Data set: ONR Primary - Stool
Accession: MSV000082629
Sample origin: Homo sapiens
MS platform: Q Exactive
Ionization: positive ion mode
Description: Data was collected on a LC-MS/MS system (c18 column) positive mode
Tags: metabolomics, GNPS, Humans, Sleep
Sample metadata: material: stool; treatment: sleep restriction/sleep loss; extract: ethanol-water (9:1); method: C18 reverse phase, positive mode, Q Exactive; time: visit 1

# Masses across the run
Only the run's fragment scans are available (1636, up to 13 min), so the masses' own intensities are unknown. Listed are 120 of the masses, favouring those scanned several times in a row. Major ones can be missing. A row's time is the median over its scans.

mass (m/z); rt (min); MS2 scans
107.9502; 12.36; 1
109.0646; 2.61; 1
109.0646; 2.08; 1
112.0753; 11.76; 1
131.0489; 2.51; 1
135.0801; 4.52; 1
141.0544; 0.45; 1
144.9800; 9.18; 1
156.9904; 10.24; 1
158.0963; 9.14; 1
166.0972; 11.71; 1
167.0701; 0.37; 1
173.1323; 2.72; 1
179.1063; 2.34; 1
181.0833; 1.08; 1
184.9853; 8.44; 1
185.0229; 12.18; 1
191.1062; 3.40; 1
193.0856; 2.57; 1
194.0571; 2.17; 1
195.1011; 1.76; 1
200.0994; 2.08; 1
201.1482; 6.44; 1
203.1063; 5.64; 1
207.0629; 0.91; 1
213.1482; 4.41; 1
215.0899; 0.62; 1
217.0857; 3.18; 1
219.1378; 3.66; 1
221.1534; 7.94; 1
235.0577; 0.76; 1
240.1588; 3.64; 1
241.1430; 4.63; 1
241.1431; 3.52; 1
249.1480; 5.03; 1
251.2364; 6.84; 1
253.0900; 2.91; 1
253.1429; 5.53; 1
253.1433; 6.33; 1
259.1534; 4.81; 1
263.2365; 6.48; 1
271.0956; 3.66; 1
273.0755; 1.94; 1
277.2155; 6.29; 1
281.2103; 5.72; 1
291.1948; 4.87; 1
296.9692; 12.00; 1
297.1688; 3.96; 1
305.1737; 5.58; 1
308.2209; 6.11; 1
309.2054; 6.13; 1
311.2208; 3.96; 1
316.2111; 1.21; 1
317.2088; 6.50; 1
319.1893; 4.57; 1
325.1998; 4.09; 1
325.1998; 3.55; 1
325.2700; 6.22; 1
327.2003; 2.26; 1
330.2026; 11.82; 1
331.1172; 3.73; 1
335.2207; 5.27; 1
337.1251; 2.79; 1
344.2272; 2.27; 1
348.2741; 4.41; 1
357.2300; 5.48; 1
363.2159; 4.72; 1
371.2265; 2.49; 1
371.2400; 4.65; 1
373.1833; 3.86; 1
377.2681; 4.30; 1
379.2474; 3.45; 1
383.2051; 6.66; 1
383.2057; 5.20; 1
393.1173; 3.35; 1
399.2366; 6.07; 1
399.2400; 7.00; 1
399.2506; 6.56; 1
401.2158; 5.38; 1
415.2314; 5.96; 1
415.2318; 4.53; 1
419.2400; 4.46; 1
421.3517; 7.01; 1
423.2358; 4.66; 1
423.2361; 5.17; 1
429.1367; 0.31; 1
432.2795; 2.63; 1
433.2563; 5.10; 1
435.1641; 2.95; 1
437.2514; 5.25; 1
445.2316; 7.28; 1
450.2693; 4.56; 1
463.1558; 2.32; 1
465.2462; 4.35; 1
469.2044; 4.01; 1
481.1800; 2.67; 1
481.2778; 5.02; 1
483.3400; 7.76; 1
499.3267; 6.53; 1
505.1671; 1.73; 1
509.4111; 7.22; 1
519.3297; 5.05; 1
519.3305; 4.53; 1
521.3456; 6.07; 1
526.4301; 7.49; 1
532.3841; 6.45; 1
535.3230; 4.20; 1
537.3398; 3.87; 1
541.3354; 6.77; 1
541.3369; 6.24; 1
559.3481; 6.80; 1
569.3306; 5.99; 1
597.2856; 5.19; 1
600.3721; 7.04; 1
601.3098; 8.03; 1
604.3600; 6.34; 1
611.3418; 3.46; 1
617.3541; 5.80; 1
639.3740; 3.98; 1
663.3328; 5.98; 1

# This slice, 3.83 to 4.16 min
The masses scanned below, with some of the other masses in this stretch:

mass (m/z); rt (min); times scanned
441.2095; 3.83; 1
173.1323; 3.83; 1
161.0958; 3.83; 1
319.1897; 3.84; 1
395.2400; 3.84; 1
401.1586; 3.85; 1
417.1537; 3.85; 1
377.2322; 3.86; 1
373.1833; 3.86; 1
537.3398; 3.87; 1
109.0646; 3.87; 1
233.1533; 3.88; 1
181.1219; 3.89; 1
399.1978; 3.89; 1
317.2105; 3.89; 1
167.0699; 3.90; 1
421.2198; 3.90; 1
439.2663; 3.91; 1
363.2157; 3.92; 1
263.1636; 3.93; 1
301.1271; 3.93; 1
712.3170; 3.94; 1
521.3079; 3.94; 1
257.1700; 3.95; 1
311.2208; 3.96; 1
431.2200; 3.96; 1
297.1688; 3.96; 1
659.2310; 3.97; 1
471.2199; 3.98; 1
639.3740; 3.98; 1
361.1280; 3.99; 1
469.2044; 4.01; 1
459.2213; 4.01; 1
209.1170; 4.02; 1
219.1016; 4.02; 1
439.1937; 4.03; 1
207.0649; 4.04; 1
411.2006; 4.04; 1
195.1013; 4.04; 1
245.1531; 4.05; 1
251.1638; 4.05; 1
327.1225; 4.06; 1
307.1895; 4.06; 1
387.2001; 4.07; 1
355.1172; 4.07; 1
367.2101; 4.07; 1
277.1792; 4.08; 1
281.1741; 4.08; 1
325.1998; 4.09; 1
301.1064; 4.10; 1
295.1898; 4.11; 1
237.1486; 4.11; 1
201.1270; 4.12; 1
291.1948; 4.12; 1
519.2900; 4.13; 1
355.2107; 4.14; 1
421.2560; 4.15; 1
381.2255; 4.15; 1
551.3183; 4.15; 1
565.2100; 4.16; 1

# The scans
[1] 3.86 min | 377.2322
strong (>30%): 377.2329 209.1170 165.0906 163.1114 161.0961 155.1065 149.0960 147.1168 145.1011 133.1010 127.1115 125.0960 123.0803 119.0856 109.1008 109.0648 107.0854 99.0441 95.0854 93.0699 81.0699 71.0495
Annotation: Ion formula probably C22H33O5+.
Assigned peaks: 71.0495 C4H7O+ | 81.0699 C6H9+ | 93.0699 C7H9+ | 95.0854 C7H11+ | 99.0441 C5H7O2+ | 107.0854 C8H11+ | 109.0648 C7H9O+ | 109.1008 C8H13+ | 119.0856 C9H11+ | 127.1115 C8H15O+ | 133.1010 C10H13+ | 145.1011 C11H13+ | 147.1168 C11H15+ | 149.0960 C10H13O+ | 155.1065 C9H15O2+ | 161.0961 C11H13O+ | 163.1114 C11H15O+ | 165.0906 C10H13O2+ | 209.1170 C12H17O3+ (loss of C10H16O2) | 377.2329 precursor

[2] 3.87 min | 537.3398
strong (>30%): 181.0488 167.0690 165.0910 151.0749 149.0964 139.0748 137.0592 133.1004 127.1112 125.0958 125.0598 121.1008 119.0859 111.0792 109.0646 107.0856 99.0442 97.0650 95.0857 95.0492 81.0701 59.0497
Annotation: Ion formula probably C30H49O8+.
Assigned peaks: 59.0497 C3H7O+ | 81.0701 C6H9+ | 95.0492 C6H7O+ | 95.0857 C7H11+ | 97.0650 C6H9O+ | 99.0442 C5H7O2+ | 107.0856 C8H11+ | 109.0646 C7H9O+ | 119.0859 C9H11+ | 125.0598 C7H9O2+ | 127.1112 C8H15O+ | 133.1004 C10H13+ | 137.0592 C8H9O2+ | 139.0748 C8H11O2+ | 149.0964 C10H13O+ | 151.0749 C9H11O2+ | 165.0910 C10H13O2+ | 181.0488 C9H9O4+

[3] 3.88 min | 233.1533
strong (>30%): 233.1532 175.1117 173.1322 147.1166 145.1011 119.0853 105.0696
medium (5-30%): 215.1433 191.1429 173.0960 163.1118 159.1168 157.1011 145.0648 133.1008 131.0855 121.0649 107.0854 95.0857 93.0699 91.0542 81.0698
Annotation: The ion is C15H21O2+.
Assigned peaks: 81.0698 C6H9+ (loss of C9H12O2) | 91.0542 C7H7+ (loss of C8H14O2) | 93.0699 C7H9+ (loss of C8H12O2) | 95.0857 C7H11+ (loss of C8H10O2) | 105.0696 C8H9+ (loss of C7H12O2) | 107.0854 C8H11+ (loss of C7H10O2) | 119.0853 C9H11+ (loss of C6H10O2) | 121.0649 C8H9O+ (loss of C7H12O) | 131.0855 C10H11+ (loss of C5H10O2) | 133.1008 C10H13+ (loss of C5H8O2) | 145.0648 C10H9O+ (loss of C5H12O) | 145.1011 C11H13+ (loss of C4H8O2) | 147.1166 C11H15+ (loss of C4H6O2) | 157.1011 C12H13+ (loss of C3H8O2) | 159.1168 C12H15+ (loss of C3H6O2) | 163.1118 C11H15O+ (loss of C4H6O) | 173.0960 C12H13O+ (loss of C3H8O) | 173.1322 C13H17+ (loss of C2H4O2) | 175.1117 C12H15O+ (loss of C3H6O) | 191.1429 C13H19O+ (loss of C2H2O) | 215.1433 C15H19O+ (loss of H2O) | 233.1532 precursor

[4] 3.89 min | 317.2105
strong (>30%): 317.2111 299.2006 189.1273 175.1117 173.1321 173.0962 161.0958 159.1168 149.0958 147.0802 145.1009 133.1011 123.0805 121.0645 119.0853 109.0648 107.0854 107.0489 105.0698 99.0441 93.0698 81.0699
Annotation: Ion C20H29O3+, likely [M+H]+ of C20H28O3; structure open.
Assigned peaks: 81.0699 C6H9+ | 93.0698 C7H9+ | 99.0441 C5H7O2+ | 105.0698 C8H9+ | 107.0489 C7H7O+ | 107.0854 C8H11+ | 109.0648 C7H9O+ | 119.0853 C9H11+ (loss of C11H18O3) | 121.0645 C8H9O+ (loss of C12H20O2) | 133.1011 C10H13+ (loss of C10H16O3) | 145.1009 C11H13+ (loss of C9H16O3) | 147.0802 C10H11O+ (loss of C10H18O2) | 149.0958 C10H13O+ (loss of C10H16O2) | 159.1168 C12H15+ (loss of C8H14O3) | 161.0958 C11H13O+ (loss of C9H16O2) | 173.0962 C12H13O+ (loss of C8H16O2) | 173.1321 C13H17+ (loss of C7H12O3) | 175.1117 C12H15O+ (loss of C8H14O2) | 189.1273 C13H17O+ (loss of C7H12O2) | 299.2006 C20H27O2+ (loss of H2O) | 317.2111 precursor

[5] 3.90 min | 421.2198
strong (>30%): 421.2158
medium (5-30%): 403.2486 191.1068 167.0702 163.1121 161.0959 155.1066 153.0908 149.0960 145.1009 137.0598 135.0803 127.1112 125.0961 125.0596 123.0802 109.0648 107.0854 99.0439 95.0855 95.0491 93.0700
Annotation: By mass alone: 167.0702 C9H11O3+, 163.1121 C11H15O+, 155.1066 C9H15O2+, 153.0908 C9H13O2+, 149.0960 C10H13O+, 145.1009 C11H13+, 137.0598 C8H9O2+, 127.1112 C8H15O+, 125.0596 C7H9O2+, 109.0648 C7H9O+, 107.0854 C8H11+, 99.0439 C5H7O2+, 95.0855 C7H11+, 95.0491 C6H7O+, 93.0700 C7H9+.

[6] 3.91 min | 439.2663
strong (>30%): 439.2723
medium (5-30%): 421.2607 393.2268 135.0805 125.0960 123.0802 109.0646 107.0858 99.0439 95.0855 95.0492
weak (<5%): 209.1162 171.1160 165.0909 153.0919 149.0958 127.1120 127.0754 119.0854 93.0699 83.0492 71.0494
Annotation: By mass alone: 165.0909 C10H13O2+, 149.0958 C10H13O+, 127.1120 C8H15O+, 127.0754 C7H11O2+, 119.0854 C9H11+, 109.0646 C7H9O+, 107.0858 C8H11+, 99.0439 C5H7O2+, 95.0855 C7H11+, 95.0492 C6H7O+, 93.0699 C7H9+, 83.0492 C5H7O+, 71.0494 C4H7O+.

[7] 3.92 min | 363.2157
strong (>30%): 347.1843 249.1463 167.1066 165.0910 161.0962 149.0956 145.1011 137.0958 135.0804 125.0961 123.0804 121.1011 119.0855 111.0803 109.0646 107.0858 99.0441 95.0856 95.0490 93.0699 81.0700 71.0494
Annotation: The ion is C21H31O5+.
Assigned peaks: 71.0494 C4H7O+ | 81.0700 C6H9+ | 93.0699 C7H9+ | 95.0490 C6H7O+ | 95.0856 C7H11+ | 99.0441 C5H7O2+ | 107.0858 C8H11+ | 109.0646 C7H9O+ | 111.0803 C7H11O+ | 119.0855 C9H11+ | 137.0958 C9H13O+ | 145.1011 C11H13+ | 149.0956 C10H13O+ | 161.0962 C11H13O+ | 165.0910 C10H13O2+ (loss of C11H18O3) | 167.1066 C10H15O2+ (loss of C11H16O3) | 347.1843 C20H27O5+ (loss of CH4)

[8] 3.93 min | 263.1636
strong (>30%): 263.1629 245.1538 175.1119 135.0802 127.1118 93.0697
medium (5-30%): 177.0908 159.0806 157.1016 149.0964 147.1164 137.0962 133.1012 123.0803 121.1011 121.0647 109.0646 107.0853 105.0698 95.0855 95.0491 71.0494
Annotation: The ion is C16H23O3+.
Assigned peaks: 71.0494 C4H7O+ (loss of C12H16O2) | 93.0697 C7H9+ (loss of C9H14O3) | 95.0491 C6H7O+ (loss of C10H16O2) | 95.0855 C7H11+ (loss of C9H12O3) | 105.0698 C8H9+ (loss of C8H14O3) | 107.0853 C8H11+ (loss of C8H12O3) | 109.0646 C7H9O+ (loss of C9H14O2) | 121.0647 C8H9O+ (loss of C8H14O2) | 127.1118 C8H15O+ (loss of C8H8O2) | 133.1012 C10H13+ (loss of C6H10O3) | 137.0962 C9H13O+ (loss of C7H10O2) | 147.1164 C11H15+ (loss of C5H8O3) | 149.0964 C10H13O+ (loss of C6H10O2) | 157.1016 C12H13+ (loss of C4H10O3) | 159.0806 C11H11O+ (loss of C5H12O2) | 175.1119 C12H15O+ (loss of C4H8O2) | 177.0908 C11H13O2+ (loss of C5H10O) | 245.1538 C16H21O2+ (loss of H2O) | 263.1629 precursor

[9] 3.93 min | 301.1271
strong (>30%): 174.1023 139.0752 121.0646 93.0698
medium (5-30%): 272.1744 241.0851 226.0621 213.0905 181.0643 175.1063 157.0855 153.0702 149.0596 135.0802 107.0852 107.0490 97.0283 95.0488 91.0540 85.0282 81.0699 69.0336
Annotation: The ion is C14H21O7+.
Assigned peaks: 69.0336 C4H5O+ | 81.0699 C6H9+ | 85.0282 C4H5O2+ | 91.0540 C7H7+ | 93.0698 C7H9+ | 95.0488 C6H7O+ | 97.0283 C5H5O2+ | 107.0490 C7H7O+ (loss of C7H14O6) | 107.0852 C8H11+ (loss of C6H10O7) | 121.0646 C8H9O+ (loss of C6H12O6) | 139.0752 C8H11O2+ (loss of C6H10O5) | 149.0596 C9H9O2+ (loss of C5H12O5) | 153.0702 C12H9+ | 157.0855 C8H13O3+ (loss of C6H8O4) | 181.0643 C13H9O+

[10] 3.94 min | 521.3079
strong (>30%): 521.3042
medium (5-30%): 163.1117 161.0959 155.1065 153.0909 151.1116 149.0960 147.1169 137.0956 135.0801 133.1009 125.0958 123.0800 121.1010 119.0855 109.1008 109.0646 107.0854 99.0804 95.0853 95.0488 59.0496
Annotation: Ranked ion formulas (unconfirmed): C27H46NaO8+, score 0.22. By mass alone: 163.1117 C11H15O+, 155.1065 C9H15O2+, 153.0909 C9H13O2+, 151.1116 C10H15O+, 149.0960 C10H13O+, 147.1169 C11H15+, 137.0956 C9H13O+, 133.1009 C10H13+, 119.0855 C9H11+, 109.1008 C8H13+, 109.0646 C7H9O+, 107.0854 C8H11+, 99.0804 C6H11O+, 95.0853 C7H11+, 95.0488 C6H7O+, 59.0496 C3H7O+.

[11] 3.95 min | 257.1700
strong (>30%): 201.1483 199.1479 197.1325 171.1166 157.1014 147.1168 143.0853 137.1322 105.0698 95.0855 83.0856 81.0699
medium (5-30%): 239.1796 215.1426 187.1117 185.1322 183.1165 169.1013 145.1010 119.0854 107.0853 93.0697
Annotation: By mass alone: 107.0853 C8H11+, 95.0855 C7H11+, 93.0697 C7H9+, 83.0856 C6H11+, 81.0699 C6H9+.

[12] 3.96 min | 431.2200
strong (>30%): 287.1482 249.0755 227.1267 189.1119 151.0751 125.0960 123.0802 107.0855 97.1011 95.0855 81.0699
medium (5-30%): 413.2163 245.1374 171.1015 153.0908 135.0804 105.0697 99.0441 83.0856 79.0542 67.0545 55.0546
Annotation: Ranked ion formulas (unconfirmed): C20H35N2O6S+, score 0.19. By mass alone: 171.1015 C9H15O3+, 107.0855 C8H11+, 105.0697 C8H9+, 99.0441 C5H7O2+, 97.1011 C7H13+, 95.0855 C7H11+, 83.0856 C6H11+, 81.0699 C6H9+, 79.0542 C6H7+, 67.0545 C5H7+, 55.0546 C4H7+.

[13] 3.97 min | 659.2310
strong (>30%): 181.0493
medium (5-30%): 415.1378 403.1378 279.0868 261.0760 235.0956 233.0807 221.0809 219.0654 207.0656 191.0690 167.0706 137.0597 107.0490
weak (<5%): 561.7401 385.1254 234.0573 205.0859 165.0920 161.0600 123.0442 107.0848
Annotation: Ion C33H39O14+, likely [M+H]+ of C33H38O14; structure open.
Assigned peaks: 107.0490 C7H7O+ | 107.0848 C8H11+ | 123.0442 C7H7O2+ | 137.0597 C8H9O2+ | 161.0600 C10H9O2+ | 167.0706 C9H11O3+ | 181.0493 C9H9O4+ | 205.0859 C12H13O3+ | 207.0656 C11H11O4+ | 219.0654 C12H11O4+ | 221.0809 C12H13O4+ | 233.0807 C13H13O4+ | 235.0956 C13H15O4+ | 261.0760 C14H13O5+ | 279.0868 C14H15O6+ | 403.1378 C21H23O8+ | 415.1378 C22H23O8+

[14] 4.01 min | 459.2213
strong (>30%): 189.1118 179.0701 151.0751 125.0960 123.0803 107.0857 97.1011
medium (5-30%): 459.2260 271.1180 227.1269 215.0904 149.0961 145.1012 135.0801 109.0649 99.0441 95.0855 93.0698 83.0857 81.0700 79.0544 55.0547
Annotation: Ion C22H35O10+, likely [M+H]+ of C22H34O10; structure open.
Assigned peaks: 55.0547 C4H7+ | 79.0544 C6H7+ | 81.0700 C6H9+ | 83.0857 C6H11+ | 93.0698 C7H9+ | 95.0855 C7H11+ | 97.1011 C7H13+ | 99.0441 C5H7O2+ | 107.0857 C8H11+ | 109.0649 C7H9O+ | 145.1012 C11H13+ | 149.0961 C10H13O+ | 151.0751 C9H11O2+ | 179.0701 C10H11O3+ | 189.1118 C9H17O4+ | 215.0904 C10H15O5+ | 227.1269 C12H19O4+ | 271.1180 C13H19O6+ (loss of C9H16O4) | 459.2260 precursor

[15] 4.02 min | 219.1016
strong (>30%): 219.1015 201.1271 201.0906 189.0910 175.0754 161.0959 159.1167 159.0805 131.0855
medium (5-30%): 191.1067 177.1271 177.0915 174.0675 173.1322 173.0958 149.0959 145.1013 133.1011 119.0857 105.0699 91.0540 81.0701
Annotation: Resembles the [M+H-2H2O]+ spectrum of artemisinin (CC1CCC2C(C)C(=O)OC3OC4(C)CCC1C32OO4, m/z 247.1329); the precursor differs by -C2H4. Ion formula C13H15O3+. Treat the relationship as a lead only.
Assigned peaks: 91.0540 C7H7+ (loss of C6H8O3) | 105.0699 C8H9+ (loss of C5H6O3) | 119.0857 C9H11+ (loss of C4H4O3) | 131.0855 C10H11+ (loss of C3H4O3) | 133.1011 C10H13+ (loss of C3H2O3) | 145.1013 C11H13+ (loss of C2H2O3) | 149.0959 C10H13O+ (loss of C3H2O2) | 159.0805 C11H11O+ (loss of C2H4O2) | 161.0959 C11H13O+ (loss of C2H2O2) | 173.0958 C12H13O+ (loss of CH2O2) | 177.0915 C11H13O2+ (loss of C2H2O) | 189.0910 C12H13O2+ (loss of CH2O) | 191.1067 C12H15O2+ (loss of CO) | 201.0906 C13H13O2+ (loss of H2O) | 219.1015 precursor

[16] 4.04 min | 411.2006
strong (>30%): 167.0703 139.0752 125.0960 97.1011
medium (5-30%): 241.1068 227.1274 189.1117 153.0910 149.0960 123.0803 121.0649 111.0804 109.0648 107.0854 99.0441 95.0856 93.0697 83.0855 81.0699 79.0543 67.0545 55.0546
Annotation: Ion formula probably C21H31O8+.
Assigned peaks: 55.0546 C4H7+ | 67.0545 C5H7+ | 79.0543 C6H7+ | 81.0699 C6H9+ | 83.0855 C6H11+ | 93.0697 C7H9+ | 95.0856 C7H11+ | 97.1011 C7H13+ | 99.0441 C5H7O2+ | 107.0854 C8H11+ | 109.0648 C7H9O+ | 111.0804 C7H11O+ | 121.0649 C8H9O+ | 139.0752 C8H11O2+ | 149.0960 C10H13O+ | 153.0910 C9H13O2+ | 167.0703 C9H11O3+ | 189.1117 C9H17O4+ | 227.1274 C12H19O4+ (loss of C9H12O4) | 241.1068 C12H17O5+ (loss of C9H14O3)

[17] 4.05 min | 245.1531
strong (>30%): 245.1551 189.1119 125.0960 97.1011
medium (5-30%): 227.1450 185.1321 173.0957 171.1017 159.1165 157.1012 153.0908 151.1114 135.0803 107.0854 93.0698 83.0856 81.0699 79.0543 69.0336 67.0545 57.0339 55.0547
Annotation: The ion is C16H21O2+.
Assigned peaks: 55.0547 C4H7+ (loss of C12H14O2) | 57.0339 C3H5O+ (loss of C13H16O) | 67.0545 C5H7+ (loss of C11H14O2) | 69.0336 C4H5O+ (loss of C12H16O) | 79.0543 C6H7+ (loss of C10H14O2) | 81.0699 C6H9+ (loss of C10H12O2) | 83.0856 C6H11+ (loss of C10H10O2) | 93.0698 C7H9+ (loss of C9H12O2) | 97.1011 C7H13+ (loss of C9H8O2) | 107.0854 C8H11+ (loss of C8H10O2) | 151.1114 C10H15O+ (loss of C6H6O) | 153.0908 C9H13O2+ (loss of C7H8) | 157.1012 C12H13+ (loss of C4H8O2) | 159.1165 C12H15+ (loss of C4H6O2) | 173.0957 C12H13O+ (loss of C4H8O) | 185.1321 C14H17+ (loss of C2H4O2) | 245.1551 precursor

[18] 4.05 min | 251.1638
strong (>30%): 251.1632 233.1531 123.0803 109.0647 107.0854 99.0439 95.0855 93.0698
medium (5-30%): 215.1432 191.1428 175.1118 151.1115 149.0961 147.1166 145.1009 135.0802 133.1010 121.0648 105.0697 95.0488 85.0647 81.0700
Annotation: The ion is C15H23O3+.
Assigned peaks: 81.0700 C6H9+ (loss of C9H14O3) | 85.0647 C5H9O+ (loss of C10H14O2) | 93.0698 C7H9+ (loss of C8H14O3) | 95.0488 C6H7O+ (loss of C9H16O2) | 95.0855 C7H11+ (loss of C8H12O3) | 99.0439 C5H7O2+ (loss of C10H16O) | 105.0697 C8H9+ (loss of C7H14O3) | 107.0854 C8H11+ (loss of C7H12O3) | 109.0647 C7H9O+ (loss of C8H14O2) | 121.0648 C8H9O+ (loss of C7H14O2) | 133.1010 C10H13+ (loss of C5H10O3) | 145.1009 C11H13+ (loss of C4H10O3) | 147.1166 C11H15+ (loss of C4H8O3) | 149.0961 C10H13O+ (loss of C5H10O2) | 151.1115 C10H15O+ (loss of C5H8O2) | 175.1118 C12H15O+ (loss of C3H8O2) | 191.1428 C13H19O+ (loss of C2H4O2) | 215.1432 C15H19O+ (loss of 2 H2O) | 233.1531 C15H21O2+ (loss of H2O) | 251.1632 precursor

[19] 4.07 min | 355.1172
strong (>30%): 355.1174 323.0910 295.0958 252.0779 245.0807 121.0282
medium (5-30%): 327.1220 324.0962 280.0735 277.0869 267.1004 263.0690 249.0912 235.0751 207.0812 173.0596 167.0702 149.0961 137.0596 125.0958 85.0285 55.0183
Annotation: Ion C20H19O6+, likely [M+H]+ of C20H18O6; structure open.
Candidates for C20H18O6 [M+H]+, with the chance of each: 0.07 COC1=C(c2ccc(O)cc2)C2(CO2)C(OC)(c2ccc(O)cc2)C1=O | 0.03 3-Hydroxyterphenyllin, COc1cc(-c2ccc(O)cc2)c(OC)c(O)c1-c1ccc(O)c(O)c1 | 0.90 other
Assigned peaks: 55.0183 C3H3O+ | 85.0285 C4H5O2+ | 121.0282 C7H5O2+ | 137.0596 C8H9O2+ | 149.0961 C10H13O+ | 167.0702 C9H11O3+ (loss of C11H8O3) | 173.0596 C11H9O2+ (loss of C9H10O4) | 207.0812 C15H11O+ (loss of C5H8O5) | 235.0751 C16H11O2+ (loss of C4H8O4) | 245.0807 C14H13O4+ (loss of C6H6O2) | 249.0912 C17H13O2+ (loss of C3H6O4) | 252.0779 C16H12O3+• | 267.1004 C17H15O3+ (loss of C3H4O3) | 280.0735 C17H12O4+• | 295.0958 C18H15O4+ (loss of C2H4O2) | 323.0910 C19H15O5+ (loss of CH4O) | 327.1220 C19H19O5+ (loss of CO) | 355.1174 precursor

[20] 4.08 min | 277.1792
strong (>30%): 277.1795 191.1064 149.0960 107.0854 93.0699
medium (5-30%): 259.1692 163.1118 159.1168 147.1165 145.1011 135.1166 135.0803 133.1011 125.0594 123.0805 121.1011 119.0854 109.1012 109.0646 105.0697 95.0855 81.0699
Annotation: The ion is C17H25O3+.
Assigned peaks: 81.0699 C6H9+ (loss of C11H16O3) | 93.0699 C7H9+ (loss of C10H16O3) | 95.0855 C7H11+ (loss of C10H14O3) | 105.0697 C8H9+ (loss of C9H16O3) | 107.0854 C8H11+ (loss of C9H14O3) | 109.0646 C7H9O+ (loss of C10H16O2) | 109.1012 C8H13+ (loss of C9H12O3) | 119.0854 C9H11+ (loss of C8H14O3) | 125.0594 C7H9O2+ (loss of C10H16O) | 133.1011 C10H13+ (loss of C7H12O3) | 135.1166 C10H15+ (loss of C7H10O3) | 145.1011 C11H13+ (loss of C6H12O3) | 147.1165 C11H15+ (loss of C6H10O3) | 149.0960 C10H13O+ (loss of C7H12O2) | 159.1168 C12H15+ (loss of C5H10O3) | 163.1118 C11H15O+ (loss of C6H10O2) | 191.1064 C12H15O2+ (loss of C5H10O) | 259.1692 C17H23O2+ (loss of H2O) | 277.1795 precursor

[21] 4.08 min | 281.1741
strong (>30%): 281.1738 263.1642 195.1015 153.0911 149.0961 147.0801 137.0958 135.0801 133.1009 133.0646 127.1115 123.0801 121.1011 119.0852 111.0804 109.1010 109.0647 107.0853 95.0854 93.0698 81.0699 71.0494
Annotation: The ion is C16H25O4+.
Assigned peaks: 71.0494 C4H7O+ | 81.0699 C6H9+ | 93.0698 C7H9+ (loss of C9H16O4) | 95.0854 C7H11+ (loss of C9H14O4) | 107.0853 C8H11+ (loss of C8H14O4) | 109.0647 C7H9O+ (loss of C9H16O3) | 109.1010 C8H13+ (loss of C8H12O4) | 111.0804 C7H11O+ (loss of C9H14O3) | 119.0852 C9H11+ (loss of C7H14O4) | 127.1115 C8H15O+ (loss of C8H10O3) | 133.0646 C9H9O+ (loss of C7H16O3) | 133.1009 C10H13+ (loss of C6H12O4) | 137.0958 C9H13O+ (loss of C7H12O3) | 147.0801 C10H11O+ (loss of C6H14O3) | 149.0961 C10H13O+ (loss of C6H12O3) | 153.0911 C9H13O2+ (loss of C7H12O2) | 195.1015 C11H15O3+ (loss of C5H10O) | 263.1642 C16H23O3+ (loss of H2O) | 281.1738 precursor

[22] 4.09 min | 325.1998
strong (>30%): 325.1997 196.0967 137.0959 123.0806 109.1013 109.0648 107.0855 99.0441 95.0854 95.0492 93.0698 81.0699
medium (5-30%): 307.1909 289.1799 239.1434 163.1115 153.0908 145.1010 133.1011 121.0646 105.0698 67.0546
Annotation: The ion is C18H29O5+.
Assigned peaks: 67.0546 C5H7+ | 81.0699 C6H9+ | 93.0698 C7H9+ | 95.0492 C6H7O+ | 95.0854 C7H11+ | 99.0441 C5H7O2+ | 105.0698 C8H9+ | 107.0855 C8H11+ | 109.0648 C7H9O+ | 109.1013 C8H13+ | 121.0646 C8H9O+ | 133.1011 C10H13+ (loss of C8H16O5) | 137.0959 C9H13O+ (loss of C9H16O4) | 145.1010 C11H13+ (loss of C7H16O5) | 153.0908 C9H13O2+ (loss of C9H16O3) | 163.1115 C11H15O+ (loss of C7H14O4) | 239.1434 C17H19O+ | 289.1799 C18H25O3+ (loss of 2 H2O) | 307.1909 C18H27O4+ (loss of H2O) | 325.1997 precursor

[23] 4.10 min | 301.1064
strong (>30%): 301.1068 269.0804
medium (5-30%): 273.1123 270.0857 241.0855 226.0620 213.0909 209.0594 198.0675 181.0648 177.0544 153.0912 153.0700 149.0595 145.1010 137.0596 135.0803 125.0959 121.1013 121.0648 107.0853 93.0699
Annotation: The ion is C17H17O5+.
Assigned peaks: 93.0699 C7H9+ | 107.0853 C8H11+ (loss of C9H6O5) | 121.0648 C8H9O+ (loss of C9H8O4) | 137.0596 C8H9O2+ (loss of C9H8O3) | 145.1010 C11H13+ (loss of C6H4O5) | 149.0595 C9H9O2+ (loss of C8H8O3) | 153.0700 C12H9+ (loss of C5H8O5) | 153.0912 C9H13O2+ (loss of C8H4O3) | 177.0544 C10H9O3+ (loss of C7H8O2) | 181.0648 C13H9O+ (loss of C4H8O4) | 198.0675 C13H10O2+• | 209.0594 C14H9O2+ (loss of C3H8O3) | 213.0909 C14H13O2+ (loss of C3H4O3) | 226.0620 C14H10O3+• | 241.0855 C15H13O3+ (loss of C2H4O2) | 269.0804 C16H13O4+ (loss of CH4O) | 273.1123 C16H17O4+ (loss of CO) | 301.1068 precursor

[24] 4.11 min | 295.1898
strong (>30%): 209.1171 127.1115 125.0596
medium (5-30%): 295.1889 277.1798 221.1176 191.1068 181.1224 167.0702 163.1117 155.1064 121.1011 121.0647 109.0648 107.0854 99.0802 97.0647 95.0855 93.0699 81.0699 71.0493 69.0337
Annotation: Ion C17H27O4+, likely [M+H]+ of C17H26O4; structure open.
Assigned peaks: 69.0337 C4H5O+ | 71.0493 C4H7O+ | 81.0699 C6H9+ | 93.0699 C7H9+ | 95.0855 C7H11+ | 97.0647 C6H9O+ (loss of C11H18O3) | 99.0802 C6H11O+ (loss of C11H16O3) | 107.0854 C8H11+ (loss of C9H16O4) | 109.0648 C7H9O+ (loss of C10H18O3) | 121.0647 C8H9O+ (loss of C9H18O3) | 125.0596 C7H9O2+ (loss of C10H18O2) | 127.1115 C8H15O+ (loss of C9H12O3) | 155.1064 C9H15O2+ (loss of C8H12O2) | 163.1117 C11H15O+ (loss of C6H12O3) | 167.0702 C9H11O3+ (loss of C8H16O) | 181.1224 C11H17O2+ (loss of C6H10O2) | 191.1068 C12H15O2+ (loss of C5H12O2) | 209.1171 C12H17O3+ (loss of C5H10O) | 221.1176 C13H17O3+ (loss of C4H10O) | 277.1798 C17H25O3+ (loss of H2O) | 295.1889 precursor

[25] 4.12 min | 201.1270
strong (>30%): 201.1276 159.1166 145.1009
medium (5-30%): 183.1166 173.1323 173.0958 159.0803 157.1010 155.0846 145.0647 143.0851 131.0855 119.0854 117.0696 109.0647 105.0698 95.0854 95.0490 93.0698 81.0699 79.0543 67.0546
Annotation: The ion is C14H17O+.
Candidates for C14H18O2 [M+H-H2O]+, with the chance of each: 0.07 CC1=C2CC(C)(C)C=C2C(=O)C(O)C12CC2 | 0.06 C=C1CCCC2(C)C1Cc1ccoc1C2O | 0.06 CC1(C)C=C2CCc3cocc3C(O)C2C1 | 0.04 C=C1CCCC2(C)C1Cc1occc1C2O | 0.77 other
Assigned peaks: 67.0546 C5H7+ (loss of C9H10O) | 79.0543 C6H7+ (loss of C8H10O) | 81.0699 C6H9+ (loss of C8H8O) | 93.0698 C7H9+ (loss of C7H8O) | 95.0490 C6H7O+ (loss of C8H10) | 95.0854 C7H11+ (loss of C7H6O) | 105.0698 C8H9+ (loss of C6H8O) | 109.0647 C7H9O+ (loss of C7H8) | 117.0696 C9H9+ (loss of C5H8O) | 119.0854 C9H11+ (loss of C5H6O) | 131.0855 C10H11+ (loss of C4H6O) | 143.0851 C11H11+ (loss of C3H6O) | 145.0647 C10H9O+ (loss of C4H8) | 145.1009 C11H13+ (loss of C3H4O) | 155.0846 C12H11+ (loss of C2H6O) | 157.1010 C12H13+ (loss of C2H4O) | 159.0803 C11H11O+ (loss of C3H6) | 159.1166 C12H15+ (loss of C2H2O) | 173.0958 C12H13O+ (loss of C2H4) | 173.1323 C13H17+ (loss of CO) | 183.1166 C14H15+ (loss of H2O) | 201.1276 precursor

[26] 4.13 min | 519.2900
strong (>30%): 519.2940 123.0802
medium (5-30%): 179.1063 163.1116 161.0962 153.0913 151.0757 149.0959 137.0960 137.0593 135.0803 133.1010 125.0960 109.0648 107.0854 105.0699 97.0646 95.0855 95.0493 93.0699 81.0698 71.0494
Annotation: Ion C27H44NaO8+, likely [M+Na]+ of C27H44O8; structure open.
Candidates for C27H44O8 [M+Na]+, with the chance of each: 0.07 muristerone a, CC(C)CCC(O)C(C)(O)C1CCC2(O)C3=CC(=O)C4(O)CC(O)C(O)CC4(C)C3C(O)CC12C | 0.06 CC(C)(O)CCC(O)C(C)(O)C1CCC2(O)C3=CC(=O)C4(O)CC(O)C(O)CC4(C)C3CCC12C | 0.06 Turkesterone, CC(C)(O)CCC(O)C(C)(O)C1CCC2(O)C3=CC(=O)C4CC(O)C(O)CC4(C)C3C(O)CC12C | 0.81 other
Assigned peaks: 71.0494 C4H7O+ | 81.0698 C6H9+ | 93.0699 C7H9+ | 95.0493 C6H7O+ | 95.0855 C7H11+ | 97.0646 C6H9O+ | 105.0699 C8H9+ | 107.0854 C8H11+ | 109.0648 C7H9O+ | 133.1010 C10H13+ | 137.0593 C8H9O2+ | 137.0960 C9H13O+ | 149.0959 C10H13O+ | 151.0757 C9H11O2+ | 153.0913 C9H13O2+ | 161.0962 C11H13O+ | 163.1116 C11H15O+ | 179.1063 C11H15O2+ | 519.2940 precursor

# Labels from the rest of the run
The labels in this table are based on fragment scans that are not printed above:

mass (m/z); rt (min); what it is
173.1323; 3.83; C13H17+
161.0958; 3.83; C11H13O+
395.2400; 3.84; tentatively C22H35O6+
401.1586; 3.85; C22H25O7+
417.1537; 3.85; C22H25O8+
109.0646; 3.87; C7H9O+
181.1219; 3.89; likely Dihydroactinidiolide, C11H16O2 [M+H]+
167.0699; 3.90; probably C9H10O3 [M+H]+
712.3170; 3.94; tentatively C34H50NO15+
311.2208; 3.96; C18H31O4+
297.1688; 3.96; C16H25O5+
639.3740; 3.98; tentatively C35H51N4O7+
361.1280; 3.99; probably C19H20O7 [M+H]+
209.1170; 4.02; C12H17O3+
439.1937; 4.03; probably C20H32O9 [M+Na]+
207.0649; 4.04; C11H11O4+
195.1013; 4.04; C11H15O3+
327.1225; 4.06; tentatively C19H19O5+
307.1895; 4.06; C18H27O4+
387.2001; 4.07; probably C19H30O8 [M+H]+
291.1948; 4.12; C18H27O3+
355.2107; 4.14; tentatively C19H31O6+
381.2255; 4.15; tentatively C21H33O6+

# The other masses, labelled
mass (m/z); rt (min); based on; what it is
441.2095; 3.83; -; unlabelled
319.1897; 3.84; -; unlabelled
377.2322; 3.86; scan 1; tentatively C22H33O5+
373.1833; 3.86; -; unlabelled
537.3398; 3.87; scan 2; tentatively C30H49O8+
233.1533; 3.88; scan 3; C15H21O2+
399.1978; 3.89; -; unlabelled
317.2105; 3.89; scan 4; probably C20H28O3 [M+H]+
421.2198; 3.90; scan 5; unlabelled
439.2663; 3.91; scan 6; unlabelled
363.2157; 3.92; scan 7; C21H31O5+
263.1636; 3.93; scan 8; C16H23O3+
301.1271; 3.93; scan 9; C14H21O7+
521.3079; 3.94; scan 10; unlabelled
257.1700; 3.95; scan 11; unlabelled
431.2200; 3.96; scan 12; unlabelled
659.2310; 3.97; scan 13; probably C33H38O14 [M+H]+
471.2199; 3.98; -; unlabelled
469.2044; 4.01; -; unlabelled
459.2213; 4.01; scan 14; probably C22H34O10 [M+H]+
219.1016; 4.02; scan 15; C13H15O3+
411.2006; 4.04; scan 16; tentatively C21H31O8+
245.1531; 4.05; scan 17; C16H21O2+
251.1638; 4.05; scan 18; C15H23O3+
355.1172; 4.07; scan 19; probably C20H18O6 [M+H]+
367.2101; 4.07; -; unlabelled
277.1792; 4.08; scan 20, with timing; probably [M+H-H2O]+ of the molecule that gives 295.1898 (C17H26O4)
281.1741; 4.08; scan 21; C16H25O4+
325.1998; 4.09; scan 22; C18H29O5+
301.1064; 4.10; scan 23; C17H17O5+
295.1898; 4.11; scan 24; probably C17H26O4 [M+H]+
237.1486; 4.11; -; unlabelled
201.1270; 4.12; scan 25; C14H17O+
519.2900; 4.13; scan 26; probably C27H44O8 [M+Na]+
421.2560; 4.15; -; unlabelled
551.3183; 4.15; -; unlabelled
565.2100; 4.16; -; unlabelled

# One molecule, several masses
- At 4.11 min, 2 masses probably come from one molecule, C17H26O4: 295.1898 [M+H]+ and 277.1792 [M+H-H2O]+.